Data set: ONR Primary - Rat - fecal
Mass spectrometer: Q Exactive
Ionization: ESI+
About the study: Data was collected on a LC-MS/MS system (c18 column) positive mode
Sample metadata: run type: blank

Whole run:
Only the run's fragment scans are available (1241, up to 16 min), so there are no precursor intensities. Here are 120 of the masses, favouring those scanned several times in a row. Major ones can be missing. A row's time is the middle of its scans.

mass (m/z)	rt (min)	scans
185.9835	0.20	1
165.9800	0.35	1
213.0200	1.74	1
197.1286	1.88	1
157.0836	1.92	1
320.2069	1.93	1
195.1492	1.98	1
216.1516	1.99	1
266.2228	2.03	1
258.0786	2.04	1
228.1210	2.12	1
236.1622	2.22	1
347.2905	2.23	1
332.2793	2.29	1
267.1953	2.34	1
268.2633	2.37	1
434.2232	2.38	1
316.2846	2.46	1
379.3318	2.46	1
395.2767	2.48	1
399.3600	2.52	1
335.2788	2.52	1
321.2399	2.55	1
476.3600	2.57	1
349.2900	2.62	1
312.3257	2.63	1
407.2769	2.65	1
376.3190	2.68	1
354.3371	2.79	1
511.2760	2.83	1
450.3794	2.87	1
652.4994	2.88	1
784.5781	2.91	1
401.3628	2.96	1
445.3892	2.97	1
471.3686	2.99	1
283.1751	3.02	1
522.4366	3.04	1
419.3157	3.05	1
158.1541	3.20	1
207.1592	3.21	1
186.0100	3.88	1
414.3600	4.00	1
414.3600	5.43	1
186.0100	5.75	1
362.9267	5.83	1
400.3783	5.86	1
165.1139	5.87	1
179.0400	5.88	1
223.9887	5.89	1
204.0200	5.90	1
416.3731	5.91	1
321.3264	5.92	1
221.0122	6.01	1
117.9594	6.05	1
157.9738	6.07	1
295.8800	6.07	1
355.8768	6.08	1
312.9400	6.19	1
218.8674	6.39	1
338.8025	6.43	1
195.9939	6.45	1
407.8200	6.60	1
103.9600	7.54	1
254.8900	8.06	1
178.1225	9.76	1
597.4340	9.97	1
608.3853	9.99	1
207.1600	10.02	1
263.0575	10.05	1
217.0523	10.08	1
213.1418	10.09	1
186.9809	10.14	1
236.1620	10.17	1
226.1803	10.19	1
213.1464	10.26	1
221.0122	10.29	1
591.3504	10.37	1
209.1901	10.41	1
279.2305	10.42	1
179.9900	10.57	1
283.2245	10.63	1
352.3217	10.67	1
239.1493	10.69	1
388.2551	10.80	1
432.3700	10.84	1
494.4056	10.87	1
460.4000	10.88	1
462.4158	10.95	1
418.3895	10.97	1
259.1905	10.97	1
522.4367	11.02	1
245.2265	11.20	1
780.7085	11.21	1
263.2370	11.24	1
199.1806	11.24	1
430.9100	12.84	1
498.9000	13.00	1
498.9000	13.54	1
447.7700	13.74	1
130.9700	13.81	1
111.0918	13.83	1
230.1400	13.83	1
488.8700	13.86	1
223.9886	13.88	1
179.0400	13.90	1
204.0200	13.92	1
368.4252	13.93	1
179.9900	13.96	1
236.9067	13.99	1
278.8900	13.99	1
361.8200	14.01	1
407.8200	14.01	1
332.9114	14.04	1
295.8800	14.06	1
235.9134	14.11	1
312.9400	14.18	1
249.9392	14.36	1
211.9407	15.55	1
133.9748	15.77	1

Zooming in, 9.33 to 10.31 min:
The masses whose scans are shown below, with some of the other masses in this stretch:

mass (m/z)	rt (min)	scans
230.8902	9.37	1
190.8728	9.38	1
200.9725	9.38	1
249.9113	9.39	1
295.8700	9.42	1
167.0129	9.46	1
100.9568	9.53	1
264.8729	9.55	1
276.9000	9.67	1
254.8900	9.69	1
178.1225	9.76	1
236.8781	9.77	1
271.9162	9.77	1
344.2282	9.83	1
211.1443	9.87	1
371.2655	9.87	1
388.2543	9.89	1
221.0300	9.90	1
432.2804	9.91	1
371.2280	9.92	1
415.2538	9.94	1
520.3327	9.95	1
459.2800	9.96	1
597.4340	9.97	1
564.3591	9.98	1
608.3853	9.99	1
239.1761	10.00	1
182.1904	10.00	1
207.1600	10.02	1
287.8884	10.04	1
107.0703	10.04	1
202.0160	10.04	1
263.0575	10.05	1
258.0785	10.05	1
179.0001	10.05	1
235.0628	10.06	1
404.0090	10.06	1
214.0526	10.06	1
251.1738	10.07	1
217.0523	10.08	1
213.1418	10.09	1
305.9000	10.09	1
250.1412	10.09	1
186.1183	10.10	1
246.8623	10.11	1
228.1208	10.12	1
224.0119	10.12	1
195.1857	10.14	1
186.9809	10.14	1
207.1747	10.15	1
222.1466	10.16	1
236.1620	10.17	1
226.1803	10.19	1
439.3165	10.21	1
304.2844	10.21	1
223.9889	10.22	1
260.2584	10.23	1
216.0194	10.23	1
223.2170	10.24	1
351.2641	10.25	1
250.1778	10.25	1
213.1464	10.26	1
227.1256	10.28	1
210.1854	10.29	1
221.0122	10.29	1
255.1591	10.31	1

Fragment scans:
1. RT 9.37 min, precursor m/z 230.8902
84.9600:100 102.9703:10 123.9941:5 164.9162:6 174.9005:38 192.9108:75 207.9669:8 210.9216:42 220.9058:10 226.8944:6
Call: Reads as inorganic or metal-containing ion.

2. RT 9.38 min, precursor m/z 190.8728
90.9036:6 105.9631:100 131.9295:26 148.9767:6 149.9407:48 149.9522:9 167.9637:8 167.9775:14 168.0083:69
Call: Reads as inorganic or metal-containing ion.

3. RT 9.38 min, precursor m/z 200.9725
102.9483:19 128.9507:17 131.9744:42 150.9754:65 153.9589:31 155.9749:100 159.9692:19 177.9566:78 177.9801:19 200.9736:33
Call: Reads as inorganic or metal-containing ion.

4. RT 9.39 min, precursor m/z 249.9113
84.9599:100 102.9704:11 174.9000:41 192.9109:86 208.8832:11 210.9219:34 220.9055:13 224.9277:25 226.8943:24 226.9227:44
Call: Reads as inorganic or metal-containing ion.

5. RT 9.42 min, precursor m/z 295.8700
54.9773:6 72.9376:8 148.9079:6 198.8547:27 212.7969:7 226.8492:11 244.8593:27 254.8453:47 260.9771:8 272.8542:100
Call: Reads as inorganic or metal-containing ion.

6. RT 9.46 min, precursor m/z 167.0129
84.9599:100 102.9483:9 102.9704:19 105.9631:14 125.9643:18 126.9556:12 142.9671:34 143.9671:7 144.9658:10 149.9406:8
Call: Reads as inorganic or metal-containing ion.

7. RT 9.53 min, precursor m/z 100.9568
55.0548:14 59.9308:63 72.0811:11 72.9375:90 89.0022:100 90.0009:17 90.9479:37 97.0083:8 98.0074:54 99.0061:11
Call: Not annotated.

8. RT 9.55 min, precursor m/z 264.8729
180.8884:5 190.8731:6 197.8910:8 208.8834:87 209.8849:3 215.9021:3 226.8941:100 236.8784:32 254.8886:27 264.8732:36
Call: Reads as inorganic or metal-containing ion.

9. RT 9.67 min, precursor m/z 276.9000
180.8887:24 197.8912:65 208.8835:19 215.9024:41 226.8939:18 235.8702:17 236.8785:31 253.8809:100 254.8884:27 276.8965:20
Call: Reads as inorganic or metal-containing ion.

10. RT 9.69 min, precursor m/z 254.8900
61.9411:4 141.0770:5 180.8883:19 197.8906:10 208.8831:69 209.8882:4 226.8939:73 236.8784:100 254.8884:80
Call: Reads as inorganic or metal-containing ion.

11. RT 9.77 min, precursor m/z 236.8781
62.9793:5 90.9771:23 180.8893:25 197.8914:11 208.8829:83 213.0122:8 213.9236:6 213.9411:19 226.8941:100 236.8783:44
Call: Reads as inorganic or metal-containing ion.

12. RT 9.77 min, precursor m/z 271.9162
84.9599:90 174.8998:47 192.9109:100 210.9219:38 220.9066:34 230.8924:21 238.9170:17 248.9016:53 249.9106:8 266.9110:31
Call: Reads as inorganic or metal-containing ion.

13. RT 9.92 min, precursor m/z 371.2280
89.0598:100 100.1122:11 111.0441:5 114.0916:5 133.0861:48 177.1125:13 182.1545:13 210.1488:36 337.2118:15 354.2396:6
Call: Likely Octaethylene glycol, OCCOCCOCCOCCOCCOCCOCCOCCO or a close isomer (C16H34O9, [M+H]+).
Assigned peaks:
  177.1125 C8H17O4+
  133.0861 C6H13O3+
  111.0441 C6H7O2+
  89.0598 C4H9O2+
Ranked candidates for C16H34O9 [M+H]+:
  Octaethylene glycol, OCCOCCOCCOCCOCCOCCOCCOCCO 18%
  other 82%

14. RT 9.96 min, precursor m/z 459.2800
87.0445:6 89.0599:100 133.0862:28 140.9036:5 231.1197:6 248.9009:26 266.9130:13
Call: Likely decaethylene glycol, OCCOCCOCCOCCOCCOCCOCCOCCOCCOCCO (C20H42O11, [M+H]+). Class: Organooxygen compounds.
Assigned peaks:
  133.0862 C6H13O3+ (*CCOCCOCCO)
  89.0599 C4H9O2+ (*CCOCCO)
  87.0445 C4H7O2+
Ranked candidates for C20H42O11 [M+H]+:
  decaethylene glycol, OCCOCCOCCOCCOCCOCCOCCOCCOCCOCCO 87%
  other 13%

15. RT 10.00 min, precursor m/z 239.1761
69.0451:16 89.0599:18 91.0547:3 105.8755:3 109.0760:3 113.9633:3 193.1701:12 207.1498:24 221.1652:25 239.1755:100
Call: Best ion formula, uncertain: C13H23N2O2+.
Assigned peaks:
  239.1755 C13H23N2O2+ precursor
  221.1652 C13H21N2O+ loss of H2O
  207.1498 C12H19N2O+ loss of CH4O
  193.1701 C12H21N2+ loss of CH2O2
  109.0760 C6H9N2+
  91.0547 C7H7+
  69.0451 C3H5N2+

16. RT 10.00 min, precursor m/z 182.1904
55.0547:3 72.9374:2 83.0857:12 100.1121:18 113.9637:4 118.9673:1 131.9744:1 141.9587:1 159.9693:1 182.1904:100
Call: Ion formula C12H24N+; adduct and structure open. Class: Organonitrogen compounds.
Assigned peaks:
  182.1904 C12H24N+ precursor
  100.1121 C6H14N+ loss of C6H10
  83.0857 C6H11+ loss of C6H13N
  55.0547 C4H7+

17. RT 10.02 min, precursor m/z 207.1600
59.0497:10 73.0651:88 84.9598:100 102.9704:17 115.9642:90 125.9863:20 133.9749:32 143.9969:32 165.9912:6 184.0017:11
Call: Ion C10H23O4+, likely [M+H]+ of C10H22O4; structure open. Some main peaks are unassigned, so the spectrum may be mixed.

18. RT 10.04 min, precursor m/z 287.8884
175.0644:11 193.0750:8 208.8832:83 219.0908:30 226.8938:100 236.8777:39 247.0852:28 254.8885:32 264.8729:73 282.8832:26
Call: Reads as inorganic or metal-containing ion.

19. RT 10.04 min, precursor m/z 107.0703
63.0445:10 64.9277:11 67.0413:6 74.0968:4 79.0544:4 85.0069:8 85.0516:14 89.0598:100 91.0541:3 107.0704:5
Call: Tentatively Diethylene glycol, OCCOCCO (C4H10O3, [M+H]+). The call may need more than this one scan.
Assigned peaks:
  107.0704 C4H11O3+ precursor
  89.0598 C4H9O2+ loss of H2O
  63.0445 C2H7O2+ loss of C2H4O
Ranked candidates for C4H10O3 [M+H]+:
  Diethylene glycol, OCCOCCO 55%
  other 45%

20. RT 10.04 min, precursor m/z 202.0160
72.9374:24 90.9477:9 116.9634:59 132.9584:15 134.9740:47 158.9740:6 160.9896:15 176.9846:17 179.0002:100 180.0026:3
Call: Reads as inorganic or metal-containing ion.

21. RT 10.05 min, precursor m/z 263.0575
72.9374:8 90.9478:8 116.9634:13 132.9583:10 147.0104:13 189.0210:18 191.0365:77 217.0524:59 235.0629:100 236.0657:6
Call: Reads as iron adduct ion (FeC9H19O5+).

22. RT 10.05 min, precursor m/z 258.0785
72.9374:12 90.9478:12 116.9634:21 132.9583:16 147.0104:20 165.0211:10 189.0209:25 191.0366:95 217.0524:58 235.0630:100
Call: Reads as iron adduct ion (FeC10H20NO3+).

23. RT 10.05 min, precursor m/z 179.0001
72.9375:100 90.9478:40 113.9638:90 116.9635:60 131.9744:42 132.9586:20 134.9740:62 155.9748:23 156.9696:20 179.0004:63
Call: Reads as inorganic or metal-containing ion.

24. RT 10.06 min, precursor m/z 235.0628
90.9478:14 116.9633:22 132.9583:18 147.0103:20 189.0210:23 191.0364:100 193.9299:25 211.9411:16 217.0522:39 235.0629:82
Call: Losses from the precursor: H2O to 217.0522, C2H6O to 189.0210. Tentative formulas, best first: C12H12ClN2O+, score 0.42; C11H12N2O2P+, score 0.10.

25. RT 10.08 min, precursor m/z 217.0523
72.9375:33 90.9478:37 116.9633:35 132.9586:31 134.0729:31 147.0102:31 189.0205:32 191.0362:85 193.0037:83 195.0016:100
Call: Losses from the precursor: C2H4 to 189.0205.

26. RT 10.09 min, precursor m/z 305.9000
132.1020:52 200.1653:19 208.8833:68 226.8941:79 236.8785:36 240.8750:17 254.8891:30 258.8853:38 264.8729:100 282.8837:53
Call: Reads as inorganic or metal-containing ion.

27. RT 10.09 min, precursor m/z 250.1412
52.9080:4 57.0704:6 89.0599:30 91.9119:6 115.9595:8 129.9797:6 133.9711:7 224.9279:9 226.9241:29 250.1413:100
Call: Tentatively C8-homoserine lactone, CCCCCCCC(=O)NC1CCOC1=O (C12H21NO3, [M+Na]+).

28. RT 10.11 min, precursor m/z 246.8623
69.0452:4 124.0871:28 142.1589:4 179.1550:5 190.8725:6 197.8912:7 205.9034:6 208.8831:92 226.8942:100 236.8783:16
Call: Reads as inorganic or metal-containing ion.

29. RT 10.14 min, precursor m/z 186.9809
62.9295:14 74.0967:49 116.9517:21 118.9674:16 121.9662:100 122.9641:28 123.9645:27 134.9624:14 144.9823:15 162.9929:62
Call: Reads as inorganic or metal-containing ion.

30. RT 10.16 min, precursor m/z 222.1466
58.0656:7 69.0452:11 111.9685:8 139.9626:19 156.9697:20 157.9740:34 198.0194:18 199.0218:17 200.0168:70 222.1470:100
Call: Low-mass fragments fit 58.0656 C3H8N+.

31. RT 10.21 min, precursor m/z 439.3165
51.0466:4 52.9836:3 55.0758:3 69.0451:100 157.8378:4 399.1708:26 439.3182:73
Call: Low-mass fragments fit 69.0451 C3H5N2+. Tentative formulas, best first: C24H43N2O5+, score 0.16.

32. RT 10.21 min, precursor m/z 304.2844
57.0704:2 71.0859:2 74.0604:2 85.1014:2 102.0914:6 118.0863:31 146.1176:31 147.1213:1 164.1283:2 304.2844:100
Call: Ion formula C17H38NO3+; adduct and structure open.
Assigned peaks:
  304.2844 C17H38NO3+ precursor
  164.1283 C7H18NO3+
  146.1176 C7H16NO2+
  118.0863 C5H12NO2+
  102.0914 C5H12NO+
  85.1014 C6H13+
  74.0604 C3H8NO+
  71.0859 C5H11+
  57.0704 C4H9+

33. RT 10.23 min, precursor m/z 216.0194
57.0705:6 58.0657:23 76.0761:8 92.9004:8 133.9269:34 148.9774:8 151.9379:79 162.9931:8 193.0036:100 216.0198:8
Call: Low-mass fragments fit 76.0761 C3H10NO+, 58.0657 C3H8N+.

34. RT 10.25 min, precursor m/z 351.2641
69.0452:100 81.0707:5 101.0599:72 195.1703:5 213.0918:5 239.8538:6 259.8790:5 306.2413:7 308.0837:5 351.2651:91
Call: Tentative formulas, best first: C20H35N2O3+, score 0.73. Top candidate: [M+H]+ of C20H34N2O3. Assuming C20H35N2O3+: peaks explained: 101.0599 C5H9O2+, 81.0707 C6H9+, 69.0452 C3H5N2+.

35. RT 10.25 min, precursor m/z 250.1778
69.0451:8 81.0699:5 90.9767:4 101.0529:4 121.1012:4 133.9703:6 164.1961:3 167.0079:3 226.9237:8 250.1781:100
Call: Ion formula C13H25NNaO2+; adduct and structure open. Another ion of the same compound would help confirm this.

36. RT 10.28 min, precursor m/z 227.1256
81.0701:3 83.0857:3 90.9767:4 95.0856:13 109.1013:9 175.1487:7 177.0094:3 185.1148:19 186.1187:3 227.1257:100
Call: Best ion formula, uncertain: C10H20NaO4+. The call may need more than this one scan.
Assigned peaks:
  227.1257 C10H20NaO4+ precursor
  185.1148 C8H18NaO3+ loss of C2H2O
  109.1013 C8H13+
  95.0856 C7H11+
  83.0857 C6H11+
  81.0701 C6H9+

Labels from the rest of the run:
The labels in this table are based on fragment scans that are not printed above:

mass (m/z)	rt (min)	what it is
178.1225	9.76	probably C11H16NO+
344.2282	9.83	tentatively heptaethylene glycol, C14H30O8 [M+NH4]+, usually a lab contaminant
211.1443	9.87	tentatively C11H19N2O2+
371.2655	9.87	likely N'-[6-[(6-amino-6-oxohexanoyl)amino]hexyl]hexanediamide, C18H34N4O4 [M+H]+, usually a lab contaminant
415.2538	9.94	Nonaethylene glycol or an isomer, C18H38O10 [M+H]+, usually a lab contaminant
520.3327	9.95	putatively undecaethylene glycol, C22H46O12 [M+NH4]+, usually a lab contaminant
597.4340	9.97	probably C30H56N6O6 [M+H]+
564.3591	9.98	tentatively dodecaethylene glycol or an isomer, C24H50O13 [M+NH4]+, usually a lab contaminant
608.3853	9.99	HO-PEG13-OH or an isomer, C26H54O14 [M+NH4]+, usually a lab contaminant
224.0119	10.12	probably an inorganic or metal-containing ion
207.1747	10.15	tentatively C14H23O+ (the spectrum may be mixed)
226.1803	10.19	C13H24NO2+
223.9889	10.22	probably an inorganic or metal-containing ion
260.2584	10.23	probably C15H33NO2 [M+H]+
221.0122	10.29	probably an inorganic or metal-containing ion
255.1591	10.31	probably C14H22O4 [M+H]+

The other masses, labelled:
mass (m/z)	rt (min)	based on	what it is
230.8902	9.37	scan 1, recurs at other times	probably an inorganic or metal-containing ion (perhaps background, or a peak's tail)
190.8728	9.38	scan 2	probably an inorganic or metal-containing ion
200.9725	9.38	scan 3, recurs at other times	probably an inorganic or metal-containing ion (perhaps background, or a peak's tail)
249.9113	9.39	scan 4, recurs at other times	probably an inorganic or metal-containing ion (perhaps background, or a peak's tail)
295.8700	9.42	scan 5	probably an inorganic or metal-containing ion
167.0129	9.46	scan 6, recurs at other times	probably an inorganic or metal-containing ion (perhaps background, or a peak's tail)
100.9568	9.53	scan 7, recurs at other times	unknown (perhaps background, or a peak's tail)
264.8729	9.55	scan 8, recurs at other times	probably an inorganic or metal-containing ion (perhaps background, or a peak's tail)
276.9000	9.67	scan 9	probably an inorganic or metal-containing ion
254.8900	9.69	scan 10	probably an inorganic or metal-containing ion
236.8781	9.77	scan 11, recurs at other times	probably an inorganic or metal-containing ion (perhaps background, or a peak's tail)
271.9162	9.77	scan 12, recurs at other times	probably an inorganic or metal-containing ion (perhaps background, or a peak's tail)
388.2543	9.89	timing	probably [M+NH4]+ of the molecule that gives 371.2280 (likely Octaethylene glycol or an isomer), usually a lab contaminant
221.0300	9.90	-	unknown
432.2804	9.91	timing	probably [M+NH4]+ of the molecule that gives 415.2538 (Nonaethylene glycol or an isomer), usually a lab contaminant
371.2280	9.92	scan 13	likely Octaethylene glycol or an isomer, C16H34O9 [M+H]+, usually a lab contaminant
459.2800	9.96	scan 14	likely decaethylene glycol, C20H42O11 [M+H]+, usually a lab contaminant
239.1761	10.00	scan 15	tentatively C13H23N2O2+
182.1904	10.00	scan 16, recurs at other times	C12H24N+ (perhaps background, or a peak's tail)
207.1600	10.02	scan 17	probably C10H22O4 [M+H]+ (the spectrum may be mixed)
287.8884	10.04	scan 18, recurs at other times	probably an inorganic or metal-containing ion (perhaps background, or a peak's tail)
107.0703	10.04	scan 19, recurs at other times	tentatively Diethylene glycol, C4H10O3 [M+H]+, usually a lab contaminant (perhaps background, or a peak's tail)
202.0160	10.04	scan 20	probably an inorganic or metal-containing ion
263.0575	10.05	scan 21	probably an iron adduct ion
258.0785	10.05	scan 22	probably an iron adduct ion
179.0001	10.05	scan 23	probably an inorganic or metal-containing ion
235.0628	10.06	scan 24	unknown
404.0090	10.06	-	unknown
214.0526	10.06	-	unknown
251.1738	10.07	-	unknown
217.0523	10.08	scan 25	unknown
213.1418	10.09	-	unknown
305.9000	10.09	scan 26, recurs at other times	probably an inorganic or metal-containing ion (perhaps background, or a peak's tail)
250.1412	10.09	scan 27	tentatively C8-homoserine lactone, C12H21NO3 [M+Na]+
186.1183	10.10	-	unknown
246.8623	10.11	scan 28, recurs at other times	probably an inorganic or metal-containing ion (perhaps background, or a peak's tail)
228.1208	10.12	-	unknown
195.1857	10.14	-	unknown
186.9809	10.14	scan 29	probably an inorganic or metal-containing ion
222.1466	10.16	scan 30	unknown
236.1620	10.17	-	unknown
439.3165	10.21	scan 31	unknown
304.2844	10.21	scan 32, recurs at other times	C17H38NO3+ (perhaps background, or a peak's tail)
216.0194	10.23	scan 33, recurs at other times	unknown (perhaps background, or a peak's tail)
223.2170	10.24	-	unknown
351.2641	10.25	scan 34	unknown
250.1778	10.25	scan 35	probably C13H25NNaO2+
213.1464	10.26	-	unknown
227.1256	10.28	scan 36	tentatively C10H20NaO4+
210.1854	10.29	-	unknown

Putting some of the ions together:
- At 9.92 min, 2 masses probably come from one molecule, likely Octaethylene glycol or an isomer (C16H34O9), usually a lab contaminant: 371.2280 [M+H]+ and 388.2543 [M+NH4]+.
- At 9.94 min, 2 masses probably come from one molecule, Nonaethylene glycol or an isomer (C18H38O10), usually a lab contaminant: 415.2538 [M+H]+ and 432.2804 [M+NH4]+.